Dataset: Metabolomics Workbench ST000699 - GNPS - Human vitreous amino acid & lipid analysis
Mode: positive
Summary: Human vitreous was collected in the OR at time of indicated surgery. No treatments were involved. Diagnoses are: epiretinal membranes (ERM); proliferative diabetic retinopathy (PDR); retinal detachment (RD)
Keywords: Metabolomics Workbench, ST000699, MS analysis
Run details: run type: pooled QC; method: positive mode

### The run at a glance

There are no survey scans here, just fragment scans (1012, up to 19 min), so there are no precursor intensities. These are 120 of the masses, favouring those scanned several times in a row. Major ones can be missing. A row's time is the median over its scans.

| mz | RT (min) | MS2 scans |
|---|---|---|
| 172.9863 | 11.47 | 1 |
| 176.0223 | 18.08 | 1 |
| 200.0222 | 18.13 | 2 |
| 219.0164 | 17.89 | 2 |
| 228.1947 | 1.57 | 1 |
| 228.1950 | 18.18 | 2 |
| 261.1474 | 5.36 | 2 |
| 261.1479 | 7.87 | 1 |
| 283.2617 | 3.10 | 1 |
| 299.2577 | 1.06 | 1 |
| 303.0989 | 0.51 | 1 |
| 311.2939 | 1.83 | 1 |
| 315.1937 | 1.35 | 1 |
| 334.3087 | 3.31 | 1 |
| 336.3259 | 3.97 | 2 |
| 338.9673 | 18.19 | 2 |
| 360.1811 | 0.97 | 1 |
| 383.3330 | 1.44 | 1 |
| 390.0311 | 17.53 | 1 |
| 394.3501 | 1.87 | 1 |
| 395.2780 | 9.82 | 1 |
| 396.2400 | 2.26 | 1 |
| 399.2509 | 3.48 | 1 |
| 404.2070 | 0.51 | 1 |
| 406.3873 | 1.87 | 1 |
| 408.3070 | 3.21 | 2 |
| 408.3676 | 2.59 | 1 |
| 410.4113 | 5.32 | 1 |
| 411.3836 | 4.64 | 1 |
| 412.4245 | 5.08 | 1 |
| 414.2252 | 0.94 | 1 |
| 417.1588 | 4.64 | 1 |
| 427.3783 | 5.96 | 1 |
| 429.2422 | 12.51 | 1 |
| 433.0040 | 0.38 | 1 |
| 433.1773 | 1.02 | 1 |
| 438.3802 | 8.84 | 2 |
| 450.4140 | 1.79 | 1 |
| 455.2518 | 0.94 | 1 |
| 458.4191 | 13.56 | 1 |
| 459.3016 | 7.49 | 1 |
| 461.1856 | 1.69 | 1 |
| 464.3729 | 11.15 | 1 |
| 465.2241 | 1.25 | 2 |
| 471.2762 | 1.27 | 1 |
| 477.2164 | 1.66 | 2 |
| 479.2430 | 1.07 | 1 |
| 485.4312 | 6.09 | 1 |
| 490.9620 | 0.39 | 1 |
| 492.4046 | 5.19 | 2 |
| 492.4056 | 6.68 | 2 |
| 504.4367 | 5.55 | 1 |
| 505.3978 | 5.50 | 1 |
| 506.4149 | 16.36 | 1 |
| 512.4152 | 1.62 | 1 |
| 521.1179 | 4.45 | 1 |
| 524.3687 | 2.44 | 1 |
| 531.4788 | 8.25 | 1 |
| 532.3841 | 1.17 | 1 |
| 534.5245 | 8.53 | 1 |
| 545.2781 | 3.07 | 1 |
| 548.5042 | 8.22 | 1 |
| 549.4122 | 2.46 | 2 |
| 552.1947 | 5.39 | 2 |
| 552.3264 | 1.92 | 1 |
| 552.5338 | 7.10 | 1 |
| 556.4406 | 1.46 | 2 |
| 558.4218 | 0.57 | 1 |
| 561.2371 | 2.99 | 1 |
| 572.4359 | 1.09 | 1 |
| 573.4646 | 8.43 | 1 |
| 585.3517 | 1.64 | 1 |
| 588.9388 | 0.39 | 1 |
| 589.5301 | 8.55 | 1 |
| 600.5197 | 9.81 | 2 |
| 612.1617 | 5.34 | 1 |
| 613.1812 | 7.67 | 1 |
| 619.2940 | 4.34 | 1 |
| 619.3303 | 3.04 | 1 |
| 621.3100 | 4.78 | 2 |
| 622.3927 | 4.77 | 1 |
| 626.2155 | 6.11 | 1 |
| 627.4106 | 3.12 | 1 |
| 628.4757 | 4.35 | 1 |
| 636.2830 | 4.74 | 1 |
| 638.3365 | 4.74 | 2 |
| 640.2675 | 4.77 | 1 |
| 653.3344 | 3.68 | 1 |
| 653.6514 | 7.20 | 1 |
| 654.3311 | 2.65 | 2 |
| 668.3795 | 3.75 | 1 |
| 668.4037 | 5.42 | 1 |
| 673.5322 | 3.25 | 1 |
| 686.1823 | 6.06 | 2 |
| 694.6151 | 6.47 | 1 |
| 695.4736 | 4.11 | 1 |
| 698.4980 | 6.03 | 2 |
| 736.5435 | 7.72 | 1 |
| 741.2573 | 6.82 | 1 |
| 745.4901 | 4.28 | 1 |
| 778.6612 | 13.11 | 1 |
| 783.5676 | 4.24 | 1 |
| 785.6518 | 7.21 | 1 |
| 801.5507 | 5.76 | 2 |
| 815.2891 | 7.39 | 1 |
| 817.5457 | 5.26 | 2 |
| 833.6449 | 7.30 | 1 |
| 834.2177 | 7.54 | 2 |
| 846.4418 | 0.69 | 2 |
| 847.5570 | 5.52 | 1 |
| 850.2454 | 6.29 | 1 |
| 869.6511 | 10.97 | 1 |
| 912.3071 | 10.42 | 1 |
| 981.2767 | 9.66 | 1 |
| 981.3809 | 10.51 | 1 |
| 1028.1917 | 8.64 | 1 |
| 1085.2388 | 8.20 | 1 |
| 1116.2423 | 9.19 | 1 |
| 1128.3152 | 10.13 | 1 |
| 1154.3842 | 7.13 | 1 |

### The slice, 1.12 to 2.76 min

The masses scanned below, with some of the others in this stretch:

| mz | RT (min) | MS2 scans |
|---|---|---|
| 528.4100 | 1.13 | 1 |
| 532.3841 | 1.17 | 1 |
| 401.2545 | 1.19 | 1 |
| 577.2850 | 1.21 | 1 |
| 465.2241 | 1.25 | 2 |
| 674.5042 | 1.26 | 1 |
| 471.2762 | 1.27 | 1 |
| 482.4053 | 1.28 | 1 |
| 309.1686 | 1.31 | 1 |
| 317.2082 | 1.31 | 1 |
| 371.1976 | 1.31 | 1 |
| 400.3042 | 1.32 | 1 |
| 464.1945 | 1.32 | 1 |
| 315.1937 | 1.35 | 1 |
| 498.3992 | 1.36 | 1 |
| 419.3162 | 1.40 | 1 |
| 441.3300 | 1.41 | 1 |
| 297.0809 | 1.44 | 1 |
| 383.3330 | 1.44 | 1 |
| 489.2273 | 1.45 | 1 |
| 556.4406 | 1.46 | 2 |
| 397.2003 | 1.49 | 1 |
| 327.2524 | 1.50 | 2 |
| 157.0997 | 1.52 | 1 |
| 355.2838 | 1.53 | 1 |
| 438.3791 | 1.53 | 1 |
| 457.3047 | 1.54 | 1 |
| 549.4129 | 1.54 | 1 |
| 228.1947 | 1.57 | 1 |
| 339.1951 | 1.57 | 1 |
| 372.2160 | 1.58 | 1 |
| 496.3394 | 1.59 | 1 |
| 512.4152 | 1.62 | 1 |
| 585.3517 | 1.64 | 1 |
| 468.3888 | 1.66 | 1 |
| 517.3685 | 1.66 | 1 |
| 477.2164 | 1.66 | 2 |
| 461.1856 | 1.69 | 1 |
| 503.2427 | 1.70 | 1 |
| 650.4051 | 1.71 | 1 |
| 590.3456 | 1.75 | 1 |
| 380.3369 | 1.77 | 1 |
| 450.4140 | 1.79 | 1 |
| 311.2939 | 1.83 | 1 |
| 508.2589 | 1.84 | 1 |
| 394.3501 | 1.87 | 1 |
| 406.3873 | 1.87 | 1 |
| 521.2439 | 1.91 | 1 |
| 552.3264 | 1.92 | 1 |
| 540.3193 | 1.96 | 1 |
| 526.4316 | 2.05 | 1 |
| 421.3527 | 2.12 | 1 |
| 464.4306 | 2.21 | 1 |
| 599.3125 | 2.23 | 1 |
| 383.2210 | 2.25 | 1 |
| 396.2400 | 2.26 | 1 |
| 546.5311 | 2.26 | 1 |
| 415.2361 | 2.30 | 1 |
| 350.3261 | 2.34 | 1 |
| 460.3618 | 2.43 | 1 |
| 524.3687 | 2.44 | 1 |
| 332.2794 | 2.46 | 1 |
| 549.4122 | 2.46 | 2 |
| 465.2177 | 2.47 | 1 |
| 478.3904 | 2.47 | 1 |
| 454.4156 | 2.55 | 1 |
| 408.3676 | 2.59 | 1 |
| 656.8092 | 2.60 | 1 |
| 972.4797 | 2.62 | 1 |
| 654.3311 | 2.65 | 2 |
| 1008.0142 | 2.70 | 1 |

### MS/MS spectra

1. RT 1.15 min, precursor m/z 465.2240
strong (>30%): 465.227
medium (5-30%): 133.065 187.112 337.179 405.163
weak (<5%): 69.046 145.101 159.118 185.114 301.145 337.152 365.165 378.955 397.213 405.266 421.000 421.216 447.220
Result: Ion formula probably C26H34NaO6+. This ion alone may not settle the call.
Peak assignments: 465.227: precursor; 301.145: C18H21O4+; 187.112: C13H15O+; 185.114: C8H18NaO3+; 159.118: C12H15+; 145.101: C11H13+; 133.065: C9H9O+

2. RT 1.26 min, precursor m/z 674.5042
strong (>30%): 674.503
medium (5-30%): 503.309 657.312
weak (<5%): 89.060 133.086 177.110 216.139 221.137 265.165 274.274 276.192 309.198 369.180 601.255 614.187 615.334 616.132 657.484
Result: Ion formula probably C33H72NO12+. The call may need more than this one scan.
Possible structures for C33H68O12 [M+NH4]+ (probability): CCCCCCCCCCCOCCOCCOCCOCCOCCOCCOCCOCCOCCOCCOCCO, p=0.28; something else, p=0.72
Peak assignments: 674.503: precursor; 503.309: C22H47O12+; 274.274: C16H36NO2+; 265.165: C12H25O6+; 221.137: C10H21O5+; 216.139: C14H18NO+; 133.086: C6H13O3+; 89.060: C4H9O2+

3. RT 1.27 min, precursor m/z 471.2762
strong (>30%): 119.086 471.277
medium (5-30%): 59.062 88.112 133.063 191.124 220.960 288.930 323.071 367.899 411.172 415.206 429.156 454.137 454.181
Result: Small ions: 119.086 C9H11+, 88.112 C5H14N+. No confident formula. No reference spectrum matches.

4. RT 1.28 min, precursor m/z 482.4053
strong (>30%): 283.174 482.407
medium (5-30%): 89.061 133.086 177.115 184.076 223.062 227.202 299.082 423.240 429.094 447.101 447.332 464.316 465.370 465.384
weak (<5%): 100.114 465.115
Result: The ion is C25H56NO7+. A better scan would help confirm this.

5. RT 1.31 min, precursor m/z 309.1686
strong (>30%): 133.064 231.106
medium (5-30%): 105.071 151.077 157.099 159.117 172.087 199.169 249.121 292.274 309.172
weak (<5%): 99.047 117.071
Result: Ion C17H25O5+, likely [M+H]+ of C17H24O5; structure open. A better scan would help confirm this.
Peak assignments: 309.172: precursor; 172.087: C12H12O+•; 159.117: C12H15+; 133.064: C9H9O+; 117.071: C9H9+; 105.071: C8H9+

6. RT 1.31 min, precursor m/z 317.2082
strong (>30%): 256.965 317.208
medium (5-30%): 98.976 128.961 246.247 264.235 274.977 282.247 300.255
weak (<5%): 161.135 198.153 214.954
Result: Ion formula probably C18H30NaO3+. This ion alone may not settle the call.

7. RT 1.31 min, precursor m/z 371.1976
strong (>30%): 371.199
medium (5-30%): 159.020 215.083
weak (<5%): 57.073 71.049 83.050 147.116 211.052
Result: Reads as metal adduct ion.

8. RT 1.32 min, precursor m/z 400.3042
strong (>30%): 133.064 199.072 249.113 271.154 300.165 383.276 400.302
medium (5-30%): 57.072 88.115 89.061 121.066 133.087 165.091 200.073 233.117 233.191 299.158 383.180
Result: The ion is C22H42NO5+. A better scan would help confirm this.

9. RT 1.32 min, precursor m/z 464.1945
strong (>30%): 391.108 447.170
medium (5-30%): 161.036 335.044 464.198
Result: Losses from the precursor: NH3 to 447.170. Tentative formulas, best first: C29H26N3O3+ 0.35. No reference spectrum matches.

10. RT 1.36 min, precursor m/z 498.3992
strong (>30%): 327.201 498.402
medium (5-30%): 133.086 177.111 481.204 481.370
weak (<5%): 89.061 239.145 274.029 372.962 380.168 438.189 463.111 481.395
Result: Ion formula probably C25H56NO8+. The call may need more than this one scan.
Possible structures for C25H52O8 [M+NH4]+ (probability): CCCCCCCCCCCOCCOCCOCCOCCOCCOCCOCCO, p=0.38; something else, p=0.62
Peak assignments: 498.402: precursor; 481.370: C25H53O8+; 327.201: C14H31O8+; 177.111: C8H17O4+; 133.086: C6H13O3+

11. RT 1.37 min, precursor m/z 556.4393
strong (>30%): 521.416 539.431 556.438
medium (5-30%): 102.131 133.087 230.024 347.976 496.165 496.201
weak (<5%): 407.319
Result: Ion formula probably C28H62NO9+. A better scan would help confirm this.

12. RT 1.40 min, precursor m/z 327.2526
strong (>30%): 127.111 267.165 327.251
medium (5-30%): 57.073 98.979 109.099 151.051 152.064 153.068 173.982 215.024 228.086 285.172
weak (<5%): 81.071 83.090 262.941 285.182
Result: Ion formula probably C19H35O4+. May be an in-source fragment.

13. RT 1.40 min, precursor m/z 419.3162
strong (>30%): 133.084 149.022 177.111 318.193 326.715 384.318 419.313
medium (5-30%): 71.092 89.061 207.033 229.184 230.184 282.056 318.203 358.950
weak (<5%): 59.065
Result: Ion formula probably C26H43O4+. The call may need more than this one scan.

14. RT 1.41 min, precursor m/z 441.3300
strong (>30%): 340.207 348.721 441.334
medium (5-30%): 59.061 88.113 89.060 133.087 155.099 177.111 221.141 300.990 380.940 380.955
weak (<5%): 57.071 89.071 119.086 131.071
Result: Small ions: 131.071 C6H11O3+, 119.086 C9H11+, 89.071 C3H9N2O+, 89.060 C4H9O2+, 59.061 C2H7N2+, 57.071 C4H9+. Often a marker: 89.060 (polyethylene glycol unit); isomers are possible. No confident formula. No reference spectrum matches.

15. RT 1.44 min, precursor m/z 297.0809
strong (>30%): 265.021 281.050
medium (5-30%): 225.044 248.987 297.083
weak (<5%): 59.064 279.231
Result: Reads as siloxane background ion.

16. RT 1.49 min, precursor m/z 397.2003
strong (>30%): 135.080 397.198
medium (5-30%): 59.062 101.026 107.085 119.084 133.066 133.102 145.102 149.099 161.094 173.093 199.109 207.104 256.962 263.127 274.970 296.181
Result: Small ions: 133.102 C10H13+, 107.085 C8H11+. No confident formula. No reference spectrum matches.

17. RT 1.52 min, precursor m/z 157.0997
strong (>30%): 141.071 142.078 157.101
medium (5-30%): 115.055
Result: The ion is C12H13+.
Peak assignments: 157.101: precursor; 142.078: C11H10+•; 141.071: C11H9+; 115.055: C9H7+

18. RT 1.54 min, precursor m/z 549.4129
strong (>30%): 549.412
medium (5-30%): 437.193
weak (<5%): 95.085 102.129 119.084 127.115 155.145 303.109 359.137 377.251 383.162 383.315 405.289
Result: Ion formula probably C31H58NaO6+. A better scan would help confirm this.

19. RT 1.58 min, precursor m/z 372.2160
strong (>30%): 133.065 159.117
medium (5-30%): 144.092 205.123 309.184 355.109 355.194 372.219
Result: Ion C22H30NO4+, likely [M+NH4]+ of C22H26O4; structure open.
Peak assignments: 372.219: precursor; 309.184: C21H25O2+; 205.123: C13H17O2+; 159.117: C12H15+; 133.065: C9H9O+

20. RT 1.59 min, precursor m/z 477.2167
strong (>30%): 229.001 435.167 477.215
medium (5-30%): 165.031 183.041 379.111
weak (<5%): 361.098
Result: Ion formula probably C22H39O7P2+. Class: Benzene and substituted derivatives.
Peak assignments: 477.215: precursor; 435.167: C19H33O7P2+; 361.098: C15H23O6P2+; 229.001: C5H11O6P2+; 165.031: C5H10O4P+

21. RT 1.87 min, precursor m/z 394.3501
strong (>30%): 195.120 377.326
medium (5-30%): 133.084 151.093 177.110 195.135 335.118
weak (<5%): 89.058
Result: Losses from the precursor: NH3 to 377.326. Tentative formulas, best first: C25H48NS+ 0.20. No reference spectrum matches.

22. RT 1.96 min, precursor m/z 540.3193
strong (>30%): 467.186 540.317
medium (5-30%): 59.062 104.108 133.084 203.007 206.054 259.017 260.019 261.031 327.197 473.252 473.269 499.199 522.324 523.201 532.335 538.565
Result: Small ions: 104.108 C5H14NO+. Often a marker: 104.108 (choline); isomers are possible. No confident formula. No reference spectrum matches.

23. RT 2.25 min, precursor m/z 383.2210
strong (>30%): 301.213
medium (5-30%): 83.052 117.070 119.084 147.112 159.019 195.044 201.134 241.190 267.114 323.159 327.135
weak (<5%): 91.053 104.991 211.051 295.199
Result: Small ions: 147.112 C6H15N2O2+, 117.070 C9H9+. No confident formula. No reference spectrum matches.

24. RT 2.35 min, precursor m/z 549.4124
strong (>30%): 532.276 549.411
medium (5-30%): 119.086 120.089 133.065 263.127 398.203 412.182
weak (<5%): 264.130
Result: Ion formula probably C31H58NaO6+. Much of the strong signal is not assigned to this ion.

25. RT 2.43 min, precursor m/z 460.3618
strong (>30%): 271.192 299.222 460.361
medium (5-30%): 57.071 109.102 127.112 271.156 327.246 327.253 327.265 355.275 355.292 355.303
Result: Ion C25H50NO6+, likely [M+NH4]+ of C25H46O6; structure open. Class: Glycerolipids.
Peak assignments: 460.361: precursor; 327.253: C19H35O4+; 299.222: C17H31O4+; 271.192: C15H27O4+; 127.112: C8H15O+; 109.102: C8H13+

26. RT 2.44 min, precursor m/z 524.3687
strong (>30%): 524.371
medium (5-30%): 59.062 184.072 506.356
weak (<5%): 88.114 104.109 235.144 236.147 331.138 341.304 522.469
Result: The ion is C26H55NO7P+.

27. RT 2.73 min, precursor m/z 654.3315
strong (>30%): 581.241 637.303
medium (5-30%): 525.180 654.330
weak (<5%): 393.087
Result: Tentatively CC(C)(C)c1ccc(OP2(=O)OCC3(CO2)COP(=O)(Oc2ccc(C(C)(C)C)cc2C(C)(C)C)OC3)c(C(C)(C)C)c1 (C33H50O8P2, [M+NH4]+).
Possible structures for C33H50O8P2 [M+NH4]+ (probability): CC(C)(C)c1ccc(OP2(=O)OCC3(CO2)COP(=O)(Oc2ccc(C(C)(C)C)cc2C(C)(C)C)OC3)c(C(C)(C)C)c1, p=0.63; something else, p=0.37
Peak assignments: 654.330: precursor; 637.303: C33H51O8P2+; 581.241: C29H43O8P2+; 525.180: C25H35O8P2+; 393.087: C15H23O8P2+

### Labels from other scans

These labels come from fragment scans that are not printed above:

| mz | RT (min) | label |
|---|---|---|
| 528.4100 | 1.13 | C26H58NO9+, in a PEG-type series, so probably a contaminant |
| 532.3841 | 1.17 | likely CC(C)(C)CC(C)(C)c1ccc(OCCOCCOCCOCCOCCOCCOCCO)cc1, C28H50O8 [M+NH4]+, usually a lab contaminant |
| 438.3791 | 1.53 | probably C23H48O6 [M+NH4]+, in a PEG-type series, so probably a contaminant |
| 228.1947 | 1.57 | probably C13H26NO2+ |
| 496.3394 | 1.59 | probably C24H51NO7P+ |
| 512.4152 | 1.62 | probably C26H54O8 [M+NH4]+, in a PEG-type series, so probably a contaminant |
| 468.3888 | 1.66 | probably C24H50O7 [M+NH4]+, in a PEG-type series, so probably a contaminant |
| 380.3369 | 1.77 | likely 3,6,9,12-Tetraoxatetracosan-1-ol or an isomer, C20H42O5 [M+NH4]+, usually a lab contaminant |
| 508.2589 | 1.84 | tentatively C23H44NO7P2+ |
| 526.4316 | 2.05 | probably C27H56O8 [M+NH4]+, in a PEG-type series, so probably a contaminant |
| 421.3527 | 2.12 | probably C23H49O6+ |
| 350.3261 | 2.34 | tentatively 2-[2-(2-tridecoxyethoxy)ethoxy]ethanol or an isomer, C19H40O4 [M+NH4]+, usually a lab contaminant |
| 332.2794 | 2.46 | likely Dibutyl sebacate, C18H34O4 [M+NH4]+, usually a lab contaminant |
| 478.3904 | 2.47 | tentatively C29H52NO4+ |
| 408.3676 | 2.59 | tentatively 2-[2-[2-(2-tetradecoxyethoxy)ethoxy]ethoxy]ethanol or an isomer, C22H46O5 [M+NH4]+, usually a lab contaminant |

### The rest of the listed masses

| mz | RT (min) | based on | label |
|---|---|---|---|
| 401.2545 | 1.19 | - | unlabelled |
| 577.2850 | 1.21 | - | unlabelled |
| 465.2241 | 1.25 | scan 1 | tentatively C26H34NaO6+ |
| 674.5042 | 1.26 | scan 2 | tentatively C33H72NO12+ |
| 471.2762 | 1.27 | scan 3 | unlabelled |
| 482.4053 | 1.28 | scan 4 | probably C25H56NO7+, in a PEG-type series, so probably a contaminant |
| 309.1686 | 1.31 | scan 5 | probably C17H24O5 [M+H]+ |
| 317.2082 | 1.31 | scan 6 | tentatively C18H30NaO3+ |
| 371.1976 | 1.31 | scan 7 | probably a metal adduct ion |
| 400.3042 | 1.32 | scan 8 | probably C22H42NO5+ |
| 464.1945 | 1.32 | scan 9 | unlabelled |
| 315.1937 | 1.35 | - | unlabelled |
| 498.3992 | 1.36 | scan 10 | tentatively C25H56NO8+ |
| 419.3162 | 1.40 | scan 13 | tentatively C26H43O4+ |
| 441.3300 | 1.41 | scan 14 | unlabelled |
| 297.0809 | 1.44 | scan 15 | probably a siloxane background ion |
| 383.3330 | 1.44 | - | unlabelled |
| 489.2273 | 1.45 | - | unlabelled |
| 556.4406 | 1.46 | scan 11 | tentatively C28H62NO9+, in a PEG-type series, so probably a contaminant |
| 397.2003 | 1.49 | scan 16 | unlabelled |
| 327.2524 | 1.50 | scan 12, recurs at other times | tentatively C19H35O4+ (perhaps background, or a peak's tail) |
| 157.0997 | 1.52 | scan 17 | C12H13+ |
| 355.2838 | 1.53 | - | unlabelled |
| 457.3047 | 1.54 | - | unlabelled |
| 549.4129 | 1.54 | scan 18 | tentatively C31H58NaO6+ |
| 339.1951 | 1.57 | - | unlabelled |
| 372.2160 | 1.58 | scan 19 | probably C22H26O4 [M+NH4]+ |
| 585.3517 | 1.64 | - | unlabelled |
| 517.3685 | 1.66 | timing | probably [M+Na]+ of the molecule that gives 512.4152 (C26H54O8), in a PEG-type series, so probably a contaminant |
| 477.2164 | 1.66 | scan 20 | tentatively C22H39O7P2+ |
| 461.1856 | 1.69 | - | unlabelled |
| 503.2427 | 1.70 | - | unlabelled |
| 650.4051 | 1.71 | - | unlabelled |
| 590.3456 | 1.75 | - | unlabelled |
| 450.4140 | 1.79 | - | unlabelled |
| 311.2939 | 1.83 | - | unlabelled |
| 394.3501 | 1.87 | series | probably a PEG-type polymer or detergent, one of a series with steps of C2H4O |
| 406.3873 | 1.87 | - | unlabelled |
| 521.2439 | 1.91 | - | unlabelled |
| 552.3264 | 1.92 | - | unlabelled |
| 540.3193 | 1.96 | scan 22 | unlabelled |
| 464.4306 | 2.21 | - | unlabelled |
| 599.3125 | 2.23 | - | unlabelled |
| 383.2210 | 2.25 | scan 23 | unlabelled |
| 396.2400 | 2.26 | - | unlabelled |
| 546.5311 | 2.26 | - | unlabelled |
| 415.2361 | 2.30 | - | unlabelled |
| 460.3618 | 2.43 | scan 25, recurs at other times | probably C25H46O6 [M+NH4]+ (perhaps background, or a peak's tail) |
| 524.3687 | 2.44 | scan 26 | probably C26H55NO7P+ |
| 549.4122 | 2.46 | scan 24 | tentatively C31H58NaO6+ (the spectrum may be mixed) |
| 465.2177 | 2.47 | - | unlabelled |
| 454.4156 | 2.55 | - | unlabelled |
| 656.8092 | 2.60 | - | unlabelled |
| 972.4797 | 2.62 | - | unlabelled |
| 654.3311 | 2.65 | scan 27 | tentatively CC(C)(C)c1ccc(OP2(=O)OCC3(CO2)COP(=O)(Oc2ccc(C(C)(C)C)cc2C(C)(C)C)OC3)c(C(C)(C)C)c1, C33H50O8P2 [M+NH4]+, usually a lab contaminant |
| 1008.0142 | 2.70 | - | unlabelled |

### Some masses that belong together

- At 1.62 min, 2 masses probably come from one molecule, C26H54O8, in a PEG-type series, so probably a contaminant: 512.4152 [M+NH4]+ and 517.3685 [M+Na]+.